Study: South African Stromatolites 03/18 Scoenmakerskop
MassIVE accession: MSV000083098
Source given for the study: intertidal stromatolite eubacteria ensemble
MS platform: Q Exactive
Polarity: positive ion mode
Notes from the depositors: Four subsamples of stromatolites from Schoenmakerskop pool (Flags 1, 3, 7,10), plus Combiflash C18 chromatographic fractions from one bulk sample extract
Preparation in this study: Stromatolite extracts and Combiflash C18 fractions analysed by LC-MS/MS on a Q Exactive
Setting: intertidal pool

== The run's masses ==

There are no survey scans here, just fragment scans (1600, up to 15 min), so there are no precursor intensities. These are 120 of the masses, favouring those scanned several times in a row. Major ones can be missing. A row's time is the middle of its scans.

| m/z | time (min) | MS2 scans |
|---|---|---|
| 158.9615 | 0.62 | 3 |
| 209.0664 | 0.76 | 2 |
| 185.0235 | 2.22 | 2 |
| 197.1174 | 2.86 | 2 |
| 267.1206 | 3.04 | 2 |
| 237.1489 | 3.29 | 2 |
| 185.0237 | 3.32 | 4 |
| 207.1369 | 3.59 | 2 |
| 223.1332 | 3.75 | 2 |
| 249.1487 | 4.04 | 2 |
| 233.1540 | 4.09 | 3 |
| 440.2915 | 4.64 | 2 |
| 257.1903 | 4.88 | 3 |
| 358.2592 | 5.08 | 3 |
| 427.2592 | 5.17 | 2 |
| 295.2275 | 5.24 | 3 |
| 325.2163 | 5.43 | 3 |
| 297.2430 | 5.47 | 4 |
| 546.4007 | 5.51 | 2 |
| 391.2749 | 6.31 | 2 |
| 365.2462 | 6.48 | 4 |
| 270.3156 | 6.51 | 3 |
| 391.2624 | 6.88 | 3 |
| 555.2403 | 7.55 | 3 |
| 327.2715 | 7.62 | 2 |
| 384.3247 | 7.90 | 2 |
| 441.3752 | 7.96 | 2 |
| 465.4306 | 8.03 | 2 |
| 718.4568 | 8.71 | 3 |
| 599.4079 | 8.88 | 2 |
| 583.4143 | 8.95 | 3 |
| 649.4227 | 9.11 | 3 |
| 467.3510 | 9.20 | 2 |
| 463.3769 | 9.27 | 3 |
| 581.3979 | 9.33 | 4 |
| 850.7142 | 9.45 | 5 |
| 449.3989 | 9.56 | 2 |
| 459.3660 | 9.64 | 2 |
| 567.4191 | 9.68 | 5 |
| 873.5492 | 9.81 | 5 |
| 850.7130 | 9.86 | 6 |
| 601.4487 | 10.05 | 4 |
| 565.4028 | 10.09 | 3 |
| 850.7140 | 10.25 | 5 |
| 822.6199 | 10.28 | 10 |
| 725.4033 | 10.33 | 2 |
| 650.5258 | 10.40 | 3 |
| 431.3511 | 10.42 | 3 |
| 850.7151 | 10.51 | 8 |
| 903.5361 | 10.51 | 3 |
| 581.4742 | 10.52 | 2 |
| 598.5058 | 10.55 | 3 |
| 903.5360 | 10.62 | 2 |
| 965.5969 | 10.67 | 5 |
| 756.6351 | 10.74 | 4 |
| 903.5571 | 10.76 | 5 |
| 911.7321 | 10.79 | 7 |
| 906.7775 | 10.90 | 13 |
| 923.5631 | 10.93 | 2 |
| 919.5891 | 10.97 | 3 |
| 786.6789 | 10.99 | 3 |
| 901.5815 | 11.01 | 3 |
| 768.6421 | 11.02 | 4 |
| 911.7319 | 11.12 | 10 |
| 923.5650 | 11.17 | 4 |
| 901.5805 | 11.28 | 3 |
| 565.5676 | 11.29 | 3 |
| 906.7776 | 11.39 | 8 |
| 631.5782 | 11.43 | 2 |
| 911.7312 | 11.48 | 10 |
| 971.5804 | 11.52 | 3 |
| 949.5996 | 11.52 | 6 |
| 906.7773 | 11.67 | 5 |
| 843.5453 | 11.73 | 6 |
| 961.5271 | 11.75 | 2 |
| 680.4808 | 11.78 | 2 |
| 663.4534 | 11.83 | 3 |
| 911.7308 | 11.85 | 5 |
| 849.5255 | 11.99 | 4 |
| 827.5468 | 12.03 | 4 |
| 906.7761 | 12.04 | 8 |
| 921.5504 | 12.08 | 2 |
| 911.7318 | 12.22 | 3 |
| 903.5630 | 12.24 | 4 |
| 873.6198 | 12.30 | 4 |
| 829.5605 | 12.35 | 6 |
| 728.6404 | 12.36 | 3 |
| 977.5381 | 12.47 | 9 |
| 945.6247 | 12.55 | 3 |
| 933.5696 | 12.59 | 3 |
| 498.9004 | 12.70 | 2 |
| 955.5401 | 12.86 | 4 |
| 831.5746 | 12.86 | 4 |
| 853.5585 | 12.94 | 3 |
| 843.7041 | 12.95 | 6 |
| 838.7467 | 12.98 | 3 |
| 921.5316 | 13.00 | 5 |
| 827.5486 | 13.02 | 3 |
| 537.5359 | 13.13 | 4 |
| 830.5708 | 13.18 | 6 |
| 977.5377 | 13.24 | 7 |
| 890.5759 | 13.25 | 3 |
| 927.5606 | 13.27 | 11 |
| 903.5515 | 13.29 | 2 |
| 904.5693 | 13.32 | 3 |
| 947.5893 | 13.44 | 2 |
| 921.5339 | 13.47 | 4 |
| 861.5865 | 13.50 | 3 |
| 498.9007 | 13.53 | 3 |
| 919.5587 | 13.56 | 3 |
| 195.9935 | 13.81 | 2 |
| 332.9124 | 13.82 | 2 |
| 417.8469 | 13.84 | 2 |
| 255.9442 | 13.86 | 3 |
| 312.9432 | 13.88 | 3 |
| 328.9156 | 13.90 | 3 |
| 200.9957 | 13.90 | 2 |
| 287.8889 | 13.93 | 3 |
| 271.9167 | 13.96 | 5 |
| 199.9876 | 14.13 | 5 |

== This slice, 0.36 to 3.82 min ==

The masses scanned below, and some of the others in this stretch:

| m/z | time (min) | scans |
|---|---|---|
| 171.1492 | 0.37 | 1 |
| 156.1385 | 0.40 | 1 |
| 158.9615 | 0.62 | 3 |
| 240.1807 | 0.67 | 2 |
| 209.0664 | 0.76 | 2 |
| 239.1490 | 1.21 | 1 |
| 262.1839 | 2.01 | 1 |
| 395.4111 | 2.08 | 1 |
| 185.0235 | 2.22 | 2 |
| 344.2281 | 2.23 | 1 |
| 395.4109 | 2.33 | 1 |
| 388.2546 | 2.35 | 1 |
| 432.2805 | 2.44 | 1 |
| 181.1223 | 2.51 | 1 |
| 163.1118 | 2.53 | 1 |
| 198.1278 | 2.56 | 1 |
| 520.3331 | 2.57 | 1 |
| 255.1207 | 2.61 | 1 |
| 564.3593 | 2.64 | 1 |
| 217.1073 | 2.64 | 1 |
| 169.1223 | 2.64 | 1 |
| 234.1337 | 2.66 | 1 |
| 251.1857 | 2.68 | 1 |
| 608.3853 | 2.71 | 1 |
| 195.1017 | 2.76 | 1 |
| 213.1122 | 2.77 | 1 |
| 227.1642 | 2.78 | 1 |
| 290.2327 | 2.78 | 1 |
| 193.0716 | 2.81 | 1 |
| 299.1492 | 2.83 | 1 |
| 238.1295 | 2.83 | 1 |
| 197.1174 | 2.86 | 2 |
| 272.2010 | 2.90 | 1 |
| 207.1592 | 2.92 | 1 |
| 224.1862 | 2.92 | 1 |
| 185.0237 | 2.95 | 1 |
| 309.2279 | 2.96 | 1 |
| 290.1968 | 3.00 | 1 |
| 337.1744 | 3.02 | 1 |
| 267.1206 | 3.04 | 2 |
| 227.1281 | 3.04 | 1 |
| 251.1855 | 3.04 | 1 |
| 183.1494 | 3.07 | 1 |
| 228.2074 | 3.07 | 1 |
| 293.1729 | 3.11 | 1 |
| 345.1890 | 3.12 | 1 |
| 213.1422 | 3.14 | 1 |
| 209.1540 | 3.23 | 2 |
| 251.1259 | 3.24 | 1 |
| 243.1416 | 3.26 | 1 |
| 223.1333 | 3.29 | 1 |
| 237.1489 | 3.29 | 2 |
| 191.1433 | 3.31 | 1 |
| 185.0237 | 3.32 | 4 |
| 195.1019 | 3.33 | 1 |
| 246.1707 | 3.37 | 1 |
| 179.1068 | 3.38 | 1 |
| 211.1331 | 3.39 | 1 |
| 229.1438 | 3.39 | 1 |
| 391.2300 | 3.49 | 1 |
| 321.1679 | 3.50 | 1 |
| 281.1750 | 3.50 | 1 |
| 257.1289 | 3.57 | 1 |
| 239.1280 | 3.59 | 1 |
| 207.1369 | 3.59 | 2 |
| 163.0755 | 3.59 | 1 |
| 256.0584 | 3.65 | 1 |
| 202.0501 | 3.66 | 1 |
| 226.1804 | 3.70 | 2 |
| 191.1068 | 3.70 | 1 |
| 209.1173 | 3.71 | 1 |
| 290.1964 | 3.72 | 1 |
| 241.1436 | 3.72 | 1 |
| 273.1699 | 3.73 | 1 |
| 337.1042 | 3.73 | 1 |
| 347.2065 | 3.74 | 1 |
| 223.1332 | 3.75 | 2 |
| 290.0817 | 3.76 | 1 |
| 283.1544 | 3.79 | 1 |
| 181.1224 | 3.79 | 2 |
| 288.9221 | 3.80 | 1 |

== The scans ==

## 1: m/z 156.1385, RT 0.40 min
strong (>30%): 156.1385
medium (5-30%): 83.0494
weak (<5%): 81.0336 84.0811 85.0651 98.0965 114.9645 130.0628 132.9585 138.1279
Composition C9H18NO+; not identified further.
Assigned peaks: 81.0336: C5H5O+ | 83.0494: C5H7O+ (loss of C4H11N) | 84.0811: C5H10N+ (loss of C4H8O) | 85.0651: C5H9O+ (loss of C4H9N) | 98.0965: C6H12N+ (loss of C3H6O) | 138.1279: C9H16N+ (loss of H2O) | 156.1385: C9H18NO+ precursor
Candidates for C9H17NO [M+H]+, with the chance of each: Triacetonamine, CC1(C)CC(=O)CC(C)(C)N1 0.27 | 8-amino-2-methyloct-2-en-4-one, CC(C)=CC(=O)CCCCN 0.13 | 8-amino-3-methyloct-2-en-4-one, CC=C(C)C(=O)CCCCN 0.03 | 3-methyl-N-(2-methylpropyl)but-2-enamide, CC(C)=CC(=O)NCC(C)C 0.03 | not listed 0.54

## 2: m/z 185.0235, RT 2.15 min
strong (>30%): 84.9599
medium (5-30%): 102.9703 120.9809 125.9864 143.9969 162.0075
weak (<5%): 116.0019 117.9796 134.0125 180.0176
Likely calcium adduct ion: CaC5H9N2O3+.

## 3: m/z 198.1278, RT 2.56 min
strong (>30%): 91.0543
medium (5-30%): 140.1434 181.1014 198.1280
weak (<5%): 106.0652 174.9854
Composition C14H16N+; not identified further. Class: Benzene and substituted derivatives.
Assigned peaks: 91.0543: C7H7+ | 181.1014: C14H13+ (loss of NH3) | 198.1280: C14H16N+ precursor

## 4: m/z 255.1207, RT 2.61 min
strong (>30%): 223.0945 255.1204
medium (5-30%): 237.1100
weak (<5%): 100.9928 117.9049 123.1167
Composition C11H20NaO5+; not identified further.
Assigned peaks: 123.1167: C9H15+ | 223.0945: C10H16NaO4+ (loss of CH4O) | 237.1100: C11H18NaO4+ (loss of H2O) | 255.1204: C11H20NaO5+ precursor

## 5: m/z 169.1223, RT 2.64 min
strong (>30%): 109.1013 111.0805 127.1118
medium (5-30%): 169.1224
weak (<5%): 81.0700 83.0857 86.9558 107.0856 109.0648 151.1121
Composition C10H17O2+; not identified further.
Assigned peaks: 109.1013: C8H13+ (loss of C2H4O2) | 111.0805: C7H11O+ (loss of C3H6O) | 127.1118: C8H15O+ (loss of C2H2O) | 169.1224: C10H17O2+ precursor

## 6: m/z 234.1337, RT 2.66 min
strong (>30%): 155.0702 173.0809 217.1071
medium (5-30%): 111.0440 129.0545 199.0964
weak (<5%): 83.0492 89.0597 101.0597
Composition C10H20NO5+; not identified further.
Assigned peaks: 89.0597: C4H9O2+ | 101.0597: C5H9O2+ | 111.0440: C6H7O2+ | 129.0545: C6H9O3+ | 155.0702: C8H11O3+ | 173.0809: C8H13O4+ (loss of C2H7NO) | 199.0964: C10H15O4+ (loss of H2O + NH3) | 217.1071: C10H17O5+ (loss of NH3)

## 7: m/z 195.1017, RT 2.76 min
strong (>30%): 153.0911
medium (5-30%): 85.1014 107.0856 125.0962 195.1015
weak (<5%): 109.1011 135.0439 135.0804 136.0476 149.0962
Composition C11H15O3+; not identified further.
Assigned peaks: 107.0856: C8H11+ (loss of C3H4O3) | 125.0962: C8H13O+ (loss of C3H2O2) | 153.0911: C9H13O2+ (loss of C2H2O) | 195.1015: C11H15O3+ precursor

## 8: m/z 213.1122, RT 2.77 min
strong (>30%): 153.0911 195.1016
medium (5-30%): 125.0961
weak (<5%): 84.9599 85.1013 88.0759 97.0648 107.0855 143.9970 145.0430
C11H17O4+; most likely C11H16O4 as [M+H]+. No structure assigned.
Assigned peaks: 85.1013: C6H13+ | 125.0961: C8H13O+ (loss of C3H4O3) | 153.0911: C9H13O2+ (loss of C2H4O2) | 195.1016: C11H15O3+ (loss of H2O)

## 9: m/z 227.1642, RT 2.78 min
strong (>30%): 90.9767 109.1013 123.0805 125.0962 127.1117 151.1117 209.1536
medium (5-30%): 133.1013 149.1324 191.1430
Composition C13H23O3+; not identified further.
Assigned peaks: 109.1013: C8H13+ | 123.0805: C8H11O+ | 125.0962: C8H13O+ | 127.1117: C8H15O+ | 133.1013: C10H13+ | 149.1324: C11H17+ (loss of C2H6O3) | 151.1117: C10H15O+ (loss of C3H8O2) | 191.1430: C13H19O+ (loss of 2 H2O) | 209.1536: C13H21O2+ (loss of H2O)

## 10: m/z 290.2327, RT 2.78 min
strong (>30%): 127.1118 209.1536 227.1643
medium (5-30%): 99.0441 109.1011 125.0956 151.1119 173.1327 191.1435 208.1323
Ion formula probably C15H32NO4+.
Assigned peaks: 99.0441: C5H7O2+ | 109.1011: C8H13+ | 125.0956: C8H13O+ | 127.1118: C8H15O+ | 151.1119: C10H15O+ | 173.1327: C13H17+ | 191.1435: C13H19O+ | 209.1536: C13H21O2+ | 227.1643: C13H23O3+

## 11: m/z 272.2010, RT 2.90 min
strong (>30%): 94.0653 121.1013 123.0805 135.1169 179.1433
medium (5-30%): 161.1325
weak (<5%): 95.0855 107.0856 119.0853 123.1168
Composition C18H26NO+; not identified further.
Assigned peaks: 94.0653: C6H8N+ | 95.0855: C7H11+ | 121.1013: C9H13+ | 123.0805: C8H11O+ | 135.1169: C10H15+ | 161.1325: C12H17+ | 179.1433: C12H19O+ (loss of C6H7N)

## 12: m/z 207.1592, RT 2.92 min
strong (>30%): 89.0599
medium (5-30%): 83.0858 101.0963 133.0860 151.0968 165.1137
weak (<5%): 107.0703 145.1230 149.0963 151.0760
Composition C10H23O4+; not identified further. Class: Organooxygen compounds.
Assigned peaks: 83.0858: C6H11+ | 89.0599: C4H9O2+ | 101.0963: C6H13O+ | 107.0703: C4H11O3+ | 133.0860: C6H13O3+ (loss of C4H10O) | 151.0968: C6H15O4+ (loss of C4H8)

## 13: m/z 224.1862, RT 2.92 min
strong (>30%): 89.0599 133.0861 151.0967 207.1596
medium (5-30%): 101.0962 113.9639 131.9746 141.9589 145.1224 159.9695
Best structure, with high confidence: Triethylene glycol monobutyl ether, CCCCOCCOCCOCCO (C10H22O4, [M+NH4]+). Class: Organooxygen compounds.
Assigned peaks: 89.0599: C4H9O2+ | 101.0962: C6H13O+ | 145.1224: C8H17O2+ | 151.0967: C6H15O4+ (loss of C4H11N) | 207.1596: C10H23O4+ (loss of NH3)
Candidates for C10H22O4 [M+NH4]+, with the chance of each: Triethylene glycol monobutyl ether, CCCCOCCOCCOCCO 0.99 | not listed 0.01

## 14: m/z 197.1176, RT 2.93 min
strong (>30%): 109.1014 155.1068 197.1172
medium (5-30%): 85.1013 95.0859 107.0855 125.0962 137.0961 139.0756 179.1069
Composition C11H17O3+; not identified further.
Assigned peaks: 85.1013: C6H13+ | 95.0859: C7H11+ | 107.0855: C8H11+ (loss of C3H6O3) | 109.1014: C8H13+ (loss of C3H4O3) | 125.0962: C8H13O+ (loss of C3H4O2) | 137.0961: C9H13O+ (loss of C2H4O2) | 139.0756: C8H11O2+ (loss of C3H6O) | 155.1068: C9H15O2+ (loss of C2H2O) | 179.1069: C11H15O2+ (loss of H2O) | 197.1172: C11H17O3+ precursor

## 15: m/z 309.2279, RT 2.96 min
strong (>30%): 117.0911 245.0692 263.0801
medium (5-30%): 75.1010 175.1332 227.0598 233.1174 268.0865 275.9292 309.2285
C15H33O6+; most likely C15H32O6 as [M+H]+. No structure assigned. Class: Organooxygen compounds.
Assigned peaks: 117.0911: C6H13O2+ | 175.1332: C9H19O3+ | 309.2285: C15H33O6+ precursor
Candidates for C15H32O6 [M+H]+, with the chance of each: PPG (5), CC(O)COC(C)COC(C)COC(C)COC(C)CO 0.19 | OCCCOCCCOCCCOCCCOCCCO 0.17 | CC(O)COCC(C)OC(C)COCC(C)OC(C)CO 0.06 | not listed 0.58

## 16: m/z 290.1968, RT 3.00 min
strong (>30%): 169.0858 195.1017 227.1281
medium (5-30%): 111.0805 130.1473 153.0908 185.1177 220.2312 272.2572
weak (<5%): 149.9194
C14H28NO5+; most likely C14H24O5 as [M+NH4]+. No structure assigned.
Assigned peaks: 111.0805: C7H11O+ | 153.0908: C9H13O2+ | 185.1177: C10H17O3+ | 195.1017: C11H15O3+ | 227.1281: C12H19O4+

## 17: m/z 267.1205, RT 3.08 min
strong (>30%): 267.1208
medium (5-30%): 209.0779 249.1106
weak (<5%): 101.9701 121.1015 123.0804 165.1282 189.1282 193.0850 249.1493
C12H20NaO5+; most likely C12H20O5 as [M+Na]+. No structure assigned.
Assigned peaks: 121.1015: C9H13+ | 123.0804: C8H11O+ | 165.1282: C11H17O+ | 209.0779: C9H14NaO4+ (loss of C3H6O) | 249.1106: C12H18NaO4+ (loss of H2O) | 267.1208: C12H20NaO5+ precursor

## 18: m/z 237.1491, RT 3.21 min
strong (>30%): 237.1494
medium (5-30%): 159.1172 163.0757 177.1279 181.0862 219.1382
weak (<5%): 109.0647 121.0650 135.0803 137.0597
Composition C14H21O3+; not identified further.
Assigned peaks: 109.0647: C7H9O+ | 121.0650: C8H9O+ | 135.0803: C9H11O+ | 137.0597: C8H9O2+ | 159.1172: C12H15+ (loss of C2H6O3) | 163.0757: C10H11O2+ (loss of C4H10O) | 177.1279: C12H17O+ (loss of C2H4O2) | 181.0862: C10H13O3+ (loss of C4H8) | 219.1382: C14H19O2+ (loss of H2O) | 237.1494: C14H21O3+ precursor

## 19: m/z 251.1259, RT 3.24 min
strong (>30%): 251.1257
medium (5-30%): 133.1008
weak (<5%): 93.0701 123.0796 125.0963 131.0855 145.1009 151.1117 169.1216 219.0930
C12H20NaO4+; most likely C12H20O4 as [M+Na]+. No structure assigned. This ion alone may not settle the call.
Assigned peaks: 93.0701: C7H9+ | 123.0796: C8H11O+ | 125.0963: C8H13O+ | 131.0855: C10H11+ | 133.1008: C10H13+ | 145.1009: C11H13+ | 151.1117: C10H15O+ | 169.1216: C10H17O2+ (loss of C2H3NaO2) | 251.1257: C12H20NaO4+ precursor

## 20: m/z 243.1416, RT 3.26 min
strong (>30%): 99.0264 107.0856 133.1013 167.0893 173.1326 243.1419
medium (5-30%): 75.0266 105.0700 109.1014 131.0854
Composition C13H23O2S+; not identified further.
Assigned peaks: 75.0266: C3H7S+ | 99.0264: C5H7S+ | 105.0700: C8H9+ | 107.0856: C8H11+ | 109.1014: C8H13+ | 131.0854: C10H11+ | 133.1013: C10H13+ | 167.0893: C10H15S+ (loss of C3H8O2) | 173.1326: C13H17+ | 243.1419: C13H23O2S+ precursor

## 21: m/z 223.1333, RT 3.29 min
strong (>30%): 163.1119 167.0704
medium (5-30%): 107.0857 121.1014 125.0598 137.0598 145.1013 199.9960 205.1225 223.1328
Composition C13H19O3+; not identified further.
Assigned peaks: 107.0857: C8H11+ | 121.1014: C9H13+ | 125.0598: C7H9O2+ (loss of C6H10O) | 137.0598: C8H9O2+ (loss of C5H10O) | 145.1013: C11H13+ (loss of C2H6O3) | 163.1119: C11H15O+ (loss of C2H4O2) | 167.0704: C9H11O3+ (loss of C4H8) | 205.1225: C13H17O2+ (loss of H2O) | 223.1328: C13H19O3+ precursor

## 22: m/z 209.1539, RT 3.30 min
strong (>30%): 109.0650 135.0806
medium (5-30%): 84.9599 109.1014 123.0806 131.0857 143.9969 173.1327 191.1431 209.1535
Composition C13H21O2+; not identified further.
Assigned peaks: 109.0650: C7H9O+ | 109.1014: C8H13+ | 123.0806: C8H11O+ (loss of C5H10O) | 131.0857: C10H11+ | 135.0806: C9H11O+ (loss of C4H10O) | 173.1327: C13H17+ (loss of 2 H2O) | 191.1431: C13H19O+ (loss of H2O) | 209.1535: C13H21O2+ precursor

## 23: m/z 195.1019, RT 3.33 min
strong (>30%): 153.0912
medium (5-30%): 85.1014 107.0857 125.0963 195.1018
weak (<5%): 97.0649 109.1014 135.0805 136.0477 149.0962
Composition C11H15O3+; not identified further.
Assigned peaks: 107.0857: C8H11+ (loss of C3H4O3) | 125.0963: C8H13O+ (loss of C3H2O2) | 153.0912: C9H13O2+ (loss of C2H2O) | 195.1018: C11H15O3+ precursor

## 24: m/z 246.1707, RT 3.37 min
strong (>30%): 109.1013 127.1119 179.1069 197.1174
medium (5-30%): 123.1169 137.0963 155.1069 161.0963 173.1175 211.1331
Composition C12H24NO4+; not identified further. Class: Keto acids and derivatives.
Assigned peaks: 109.1013: C8H13+ | 123.1169: C9H15+ | 127.1119: C8H15O+ | 137.0963: C9H13O+ | 155.1069: C9H15O2+ (loss of C3H9NO2) | 161.0963: C11H13O+ | 173.1175: C9H17O3+ (loss of C3H7NO) | 179.1069: C11H15O2+ | 197.1174: C11H17O3+ | 211.1331: C12H19O3+ (loss of H2O + NH3)

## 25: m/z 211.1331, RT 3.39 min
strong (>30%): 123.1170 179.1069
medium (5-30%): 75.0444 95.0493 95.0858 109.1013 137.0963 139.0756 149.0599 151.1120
Composition C12H19O3+; not identified further.
Assigned peaks: 75.0444: C3H7O2+ | 95.0493: C6H7O+ | 95.0858: C7H11+ | 109.1013: C8H13+ | 123.1170: C9H15+ (loss of C3H4O3) | 137.0963: C9H13O+ (loss of C3H6O2) | 139.0756: C8H11O2+ (loss of C4H8O) | 149.0599: C9H9O2+ | 151.1120: C10H15O+ (loss of C2H4O2) | 179.1069: C11H15O2+ (loss of CH4O)

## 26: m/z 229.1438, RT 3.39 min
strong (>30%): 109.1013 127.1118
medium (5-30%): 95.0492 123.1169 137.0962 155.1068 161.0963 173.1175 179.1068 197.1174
C12H21O4+; most likely C12H20O4 as [M+H]+. No structure assigned. Class: Keto acids and derivatives.
Assigned peaks: 95.0492: C6H7O+ | 109.1013: C8H13+ | 123.1169: C9H15+ | 127.1118: C8H15O+ | 137.0962: C9H13O+ (loss of C3H8O3) | 155.1068: C9H15O2+ (loss of C3H6O2) | 161.0963: C11H13O+ | 173.1175: C9H17O3+ (loss of C3H4O) | 179.1068: C11H15O2+ | 197.1174: C11H17O3+ (loss of CH4O)

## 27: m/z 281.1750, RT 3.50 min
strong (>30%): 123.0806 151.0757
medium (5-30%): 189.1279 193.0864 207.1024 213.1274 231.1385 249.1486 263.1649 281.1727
Composition C16H25O4+; not identified further.
Assigned peaks: 123.0806: C8H11O+ | 151.0757: C9H11O2+ | 189.1279: C13H17O+ (loss of C3H8O3) | 193.0864: C11H13O3+ (loss of C5H12O) | 207.1024: C12H15O3+ (loss of C4H10O) | 213.1274: C15H17O+ | 231.1385: C15H19O2+ | 249.1486: C15H21O3+ (loss of CH4O) | 263.1649: C16H23O3+ (loss of H2O) | 281.1727: C16H25O4+ precursor

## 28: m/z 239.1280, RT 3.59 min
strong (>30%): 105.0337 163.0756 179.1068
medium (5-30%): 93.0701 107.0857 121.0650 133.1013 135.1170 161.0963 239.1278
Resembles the [M+H]+ spectrum of Loliolide (CC1(C)CC(O)CC2(C)OC(=O)C=C12, m/z 197.1172); the precursor differs by +C2H2O. That gives C13H18O4 ([M+H]+). The scaffold is a hypothesis.
Assigned peaks: 93.0701: C7H9+ | 107.0857: C8H11+ | 121.0650: C8H9O+ | 133.1013: C10H13+ | 135.1170: C10H15+ | 161.0963: C11H13O+ (loss of C2H6O3) | 163.0756: C10H11O2+ (loss of C3H8O2) | 179.1068: C11H15O2+ (loss of C2H4O2) | 239.1278: C13H19O4+ precursor

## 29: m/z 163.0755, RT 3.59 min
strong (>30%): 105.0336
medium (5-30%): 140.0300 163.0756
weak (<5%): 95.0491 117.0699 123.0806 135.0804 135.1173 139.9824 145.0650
Composition C10H11O2+; not identified further. Possibly formed in the source.
Assigned peaks: 105.0336: C7H5O+ (loss of C3H6O) | 163.0756: C10H11O2+ precursor

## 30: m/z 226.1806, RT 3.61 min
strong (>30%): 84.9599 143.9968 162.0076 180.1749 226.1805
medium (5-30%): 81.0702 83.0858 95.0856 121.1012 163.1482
Ion formula probably C13H24NO2+.
Assigned peaks: 81.0702: C6H9+ | 83.0858: C6H11+ | 95.0856: C7H11+ | 121.1012: C9H13+ | 163.1482: C12H19+ (loss of CH5NO2) | 180.1749: C12H22N+ (loss of CH2O2) | 226.1805: C13H24NO2+ precursor

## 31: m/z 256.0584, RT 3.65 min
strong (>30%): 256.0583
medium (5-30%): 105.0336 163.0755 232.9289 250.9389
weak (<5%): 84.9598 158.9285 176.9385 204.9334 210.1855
Ion formula probably C12H11NNaO4+.
Assigned peaks: 105.0336: C7H5O+ | 163.0755: C10H11O2+ (loss of C2NNaO2) | 256.0583: C12H11NNaO4+ precursor

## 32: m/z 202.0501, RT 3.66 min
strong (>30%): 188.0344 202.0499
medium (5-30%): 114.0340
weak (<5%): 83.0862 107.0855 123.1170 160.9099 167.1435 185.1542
Ion formula probably C11H8NO3+.
Assigned peaks: 188.0344: C10H6NO3+ (loss of CH2) | 202.0499: C11H8NO3+ precursor
Candidates for C11H7NO3 [M+H]+, with the chance of each: methyl 3-(1,3-benzoxazol-5-yl)prop-2-ynoate, COC(=O)C#Cc1ccc2ocnc2c1 0.11 | methyl 7-cyano-1-benzofuran-2-carboxylate, COC(=O)c1cc2cccc(C#N)c2o1 0.05 | methyl 3-(3-cyano-4-hydroxyphenyl)prop-2-ynoate, COC(=O)C#Cc1ccc(O)c(C#N)c1 0.05 | not listed 0.79

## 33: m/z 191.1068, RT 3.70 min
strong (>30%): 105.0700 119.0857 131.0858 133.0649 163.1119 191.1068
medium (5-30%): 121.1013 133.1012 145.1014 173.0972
Composition C12H15O2+; not identified further.
Assigned peaks: 105.0700: C8H9+ (loss of C4H6O2) | 119.0857: C9H11+ (loss of C3H4O2) | 121.1013: C9H13+ (loss of C3H2O2) | 131.0858: C10H11+ (loss of C2H4O2) | 133.0649: C9H9O+ (loss of C3H6O) | 133.1012: C10H13+ (loss of C2H2O2) | 145.1014: C11H13+ (loss of CH2O2) | 163.1119: C11H15O+ (loss of CO) | 173.0972: C12H13O+ (loss of H2O) | 191.1068: C12H15O2+ precursor

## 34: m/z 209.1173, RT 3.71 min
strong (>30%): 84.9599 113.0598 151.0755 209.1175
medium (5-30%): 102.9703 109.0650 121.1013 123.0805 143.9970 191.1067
Composition C12H17O3+; not identified further.
Assigned peaks: 109.0650: C7H9O+ | 113.0598: C6H9O2+ (loss of C6H8O) | 121.1013: C9H13+ (loss of C3H4O3) | 123.0805: C8H11O+ (loss of C4H6O2) | 151.0755: C9H11O2+ (loss of C3H6O) | 191.1067: C12H15O2+ (loss of H2O) | 209.1175: C12H17O3+ precursor

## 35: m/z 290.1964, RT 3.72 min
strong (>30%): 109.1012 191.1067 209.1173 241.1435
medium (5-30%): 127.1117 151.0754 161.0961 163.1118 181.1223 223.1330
Composition C14H28NO5+; not identified further.
Assigned peaks: 109.1012: C8H13+ | 127.1117: C8H15O+ | 151.0754: C9H11O2+ | 161.0961: C11H13O+ | 163.1118: C11H15O+ | 181.1223: C11H17O2+ | 191.1067: C12H15O2+ | 209.1173: C12H17O3+ | 223.1330: C13H19O3+ | 241.1435: C13H21O4+

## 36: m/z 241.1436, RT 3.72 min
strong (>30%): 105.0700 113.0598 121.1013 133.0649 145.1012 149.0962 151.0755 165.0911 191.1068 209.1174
C13H21O4+; most likely C13H20O4 as [M+H]+. No structure assigned.
Assigned peaks: 105.0700: C8H9+ | 113.0598: C6H9O2+ | 121.1013: C9H13+ | 145.1012: C11H13+ | 149.0962: C10H13O+ (loss of C3H8O3) | 151.0755: C9H11O2+ (loss of C4H10O2) | 165.0911: C10H13O2+ (loss of C3H8O2) | 191.1068: C12H15O2+ | 209.1174: C12H17O3+ (loss of CH4O)

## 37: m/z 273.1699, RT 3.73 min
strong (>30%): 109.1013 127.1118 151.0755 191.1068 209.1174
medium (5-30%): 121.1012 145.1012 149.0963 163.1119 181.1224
Ion formula probably C14H25O5+.
Assigned peaks: 109.1013: C8H13+ | 121.1012: C9H13+ | 127.1118: C8H15O+ | 145.1012: C11H13+ | 149.0963: C10H13O+ | 163.1119: C11H15O+ | 181.1224: C11H17O2+ (loss of C3H8O3) | 191.1068: C12H15O2+ | 209.1174: C12H17O3+
Candidates for C14H24O5 [M+H]+, with the chance of each: dimethyl 4-oxododecanedioate, COC(=O)CCCCCCCC(=O)CCC(=O)OC 0.07 | methyl 4-[5-(4-methoxy-4-oxobutyl)oxolan-2-yl]butanoate, COC(=O)CCCC1CCC(CCCC(=O)OC)O1 0.05 | not listed 0.88

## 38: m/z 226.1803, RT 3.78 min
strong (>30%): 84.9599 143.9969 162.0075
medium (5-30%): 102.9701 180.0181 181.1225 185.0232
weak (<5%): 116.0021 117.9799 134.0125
Ion formula probably C13H24NO2+. A better scan would help confirm this. Some main peaks are unassigned, so the spectrum may be mixed.

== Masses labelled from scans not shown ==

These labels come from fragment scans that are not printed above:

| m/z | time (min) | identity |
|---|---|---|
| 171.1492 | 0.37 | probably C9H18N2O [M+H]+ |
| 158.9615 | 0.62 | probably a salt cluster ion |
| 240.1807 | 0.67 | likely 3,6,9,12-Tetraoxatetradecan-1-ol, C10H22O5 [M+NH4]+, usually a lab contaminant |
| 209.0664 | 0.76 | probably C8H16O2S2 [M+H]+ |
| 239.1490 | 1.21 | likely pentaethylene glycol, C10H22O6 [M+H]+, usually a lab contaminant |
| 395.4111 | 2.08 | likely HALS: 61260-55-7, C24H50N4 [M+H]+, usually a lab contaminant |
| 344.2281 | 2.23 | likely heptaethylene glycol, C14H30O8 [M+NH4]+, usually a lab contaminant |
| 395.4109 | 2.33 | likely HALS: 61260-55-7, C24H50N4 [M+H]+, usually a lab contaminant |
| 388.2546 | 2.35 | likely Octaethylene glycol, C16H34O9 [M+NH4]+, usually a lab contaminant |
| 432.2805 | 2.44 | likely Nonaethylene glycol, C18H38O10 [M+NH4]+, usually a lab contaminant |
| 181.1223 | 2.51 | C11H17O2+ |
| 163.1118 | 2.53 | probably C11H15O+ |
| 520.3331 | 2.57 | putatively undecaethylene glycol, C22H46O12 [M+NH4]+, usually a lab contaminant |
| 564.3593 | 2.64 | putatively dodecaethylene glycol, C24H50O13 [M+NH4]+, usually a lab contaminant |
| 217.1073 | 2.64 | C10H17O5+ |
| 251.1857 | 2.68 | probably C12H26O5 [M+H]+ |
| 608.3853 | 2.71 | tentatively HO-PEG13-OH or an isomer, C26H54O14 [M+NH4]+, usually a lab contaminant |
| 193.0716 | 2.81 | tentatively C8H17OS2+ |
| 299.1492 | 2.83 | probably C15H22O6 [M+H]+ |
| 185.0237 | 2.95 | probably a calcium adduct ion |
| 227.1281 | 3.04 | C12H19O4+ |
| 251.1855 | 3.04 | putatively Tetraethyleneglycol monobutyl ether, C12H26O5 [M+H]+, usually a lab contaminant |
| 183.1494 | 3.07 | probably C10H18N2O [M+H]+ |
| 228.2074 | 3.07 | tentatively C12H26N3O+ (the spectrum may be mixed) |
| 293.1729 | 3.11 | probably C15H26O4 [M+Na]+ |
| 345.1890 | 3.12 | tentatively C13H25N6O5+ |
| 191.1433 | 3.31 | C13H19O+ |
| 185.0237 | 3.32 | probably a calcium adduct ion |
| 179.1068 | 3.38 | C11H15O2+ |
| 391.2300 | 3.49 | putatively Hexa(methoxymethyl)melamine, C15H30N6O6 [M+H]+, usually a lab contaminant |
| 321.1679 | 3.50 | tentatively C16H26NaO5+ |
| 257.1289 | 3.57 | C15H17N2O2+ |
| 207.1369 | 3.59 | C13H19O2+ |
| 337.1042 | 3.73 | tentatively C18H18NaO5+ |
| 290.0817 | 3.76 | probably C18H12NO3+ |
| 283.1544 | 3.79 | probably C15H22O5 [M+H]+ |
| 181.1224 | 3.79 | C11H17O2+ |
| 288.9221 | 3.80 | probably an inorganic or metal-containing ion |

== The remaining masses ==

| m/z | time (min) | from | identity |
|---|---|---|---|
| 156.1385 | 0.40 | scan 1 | C9H18NO+ |
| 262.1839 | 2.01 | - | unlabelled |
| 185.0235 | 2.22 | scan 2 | probably a calcium adduct ion |
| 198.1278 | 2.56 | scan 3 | C14H16N+ |
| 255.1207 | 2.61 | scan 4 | C11H20NaO5+ |
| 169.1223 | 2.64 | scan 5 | C10H17O2+ |
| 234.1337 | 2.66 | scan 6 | C10H20NO5+ |
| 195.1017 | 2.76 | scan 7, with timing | probably [M+H-H2O]+ of the molecule that gives 213.1122 (C11H16O4) |
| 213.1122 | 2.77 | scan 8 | probably C11H16O4 [M+H]+ |
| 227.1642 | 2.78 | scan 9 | C13H23O3+ |
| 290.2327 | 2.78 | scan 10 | tentatively C15H32NO4+ |
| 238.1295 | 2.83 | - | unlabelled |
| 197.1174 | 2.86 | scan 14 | C11H17O3+ |
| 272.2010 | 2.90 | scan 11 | C18H26NO+ |
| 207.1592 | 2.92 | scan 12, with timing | probably [M+H]+ of the molecule that gives 224.1862 (Triethylene glycol monobutyl ether), usually a lab contaminant |
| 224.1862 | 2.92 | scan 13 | Triethylene glycol monobutyl ether, C10H22O4 [M+NH4]+, usually a lab contaminant |
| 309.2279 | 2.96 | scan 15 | probably C15H32O6 [M+H]+ |
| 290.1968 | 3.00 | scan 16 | probably C14H24O5 [M+NH4]+ |
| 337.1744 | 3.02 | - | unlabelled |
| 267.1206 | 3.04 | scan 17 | probably C12H20O5 [M+Na]+ |
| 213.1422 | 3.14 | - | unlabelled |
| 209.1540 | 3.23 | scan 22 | C13H21O2+ |
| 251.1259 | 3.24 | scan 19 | probably C12H20O4 [M+Na]+ |
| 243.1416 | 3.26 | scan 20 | C13H23O2S+ |
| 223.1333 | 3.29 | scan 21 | C13H19O3+ |
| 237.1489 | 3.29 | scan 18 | C14H21O3+ |
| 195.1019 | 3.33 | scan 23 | C11H15O3+ |
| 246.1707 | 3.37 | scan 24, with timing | probably [M+NH4]+ of the molecule that gives 229.1438 (C12H20O4) |
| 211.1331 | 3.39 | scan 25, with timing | probably [M+H-H2O]+ of the molecule that gives 229.1438 (C12H20O4) |
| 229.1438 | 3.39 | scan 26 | probably C12H20O4 [M+H]+ |
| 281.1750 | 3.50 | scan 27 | C16H25O4+ |
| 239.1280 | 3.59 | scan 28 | probably C13H18O4 [M+H]+ |
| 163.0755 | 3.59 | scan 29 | C10H11O2+ |
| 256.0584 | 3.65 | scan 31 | tentatively C12H11NNaO4+ |
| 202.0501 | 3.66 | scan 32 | tentatively C11H8NO3+ |
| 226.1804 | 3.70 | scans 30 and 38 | tentatively C13H24NO2+ |
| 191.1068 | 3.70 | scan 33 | C12H15O2+ |
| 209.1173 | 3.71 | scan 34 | C12H17O3+ |
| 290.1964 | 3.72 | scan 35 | C14H28NO5+ |
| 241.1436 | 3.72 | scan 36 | probably C13H20O4 [M+H]+ |
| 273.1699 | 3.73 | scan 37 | tentatively C14H25O5+ |
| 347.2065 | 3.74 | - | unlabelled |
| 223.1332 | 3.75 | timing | probably [M+H-H2O]+ of the molecule that gives 241.1436 (C13H20O4) |

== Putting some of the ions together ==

- At 2.77 min, 2 masses probably come from one molecule, C11H16O4: 213.1122 [M+H]+ and 195.1017 [M+H-H2O]+.
- At 2.92 min, 2 masses probably come from one molecule, Triethylene glycol monobutyl ether (C10H22O4), usually a lab contaminant: 224.1862 [M+NH4]+ and 207.1592 [M+H]+.
- At 3.39 min, 3 masses probably come from one molecule, C12H20O4: 229.1438 [M+H]+, 246.1707 [M+NH4]+ and 211.1331 [M+H-H2O]+.
- At 3.72 min, 2 masses probably come from one molecule, C13H20O4: 241.1436 [M+H]+ and 223.1332 [M+H-H2O]+.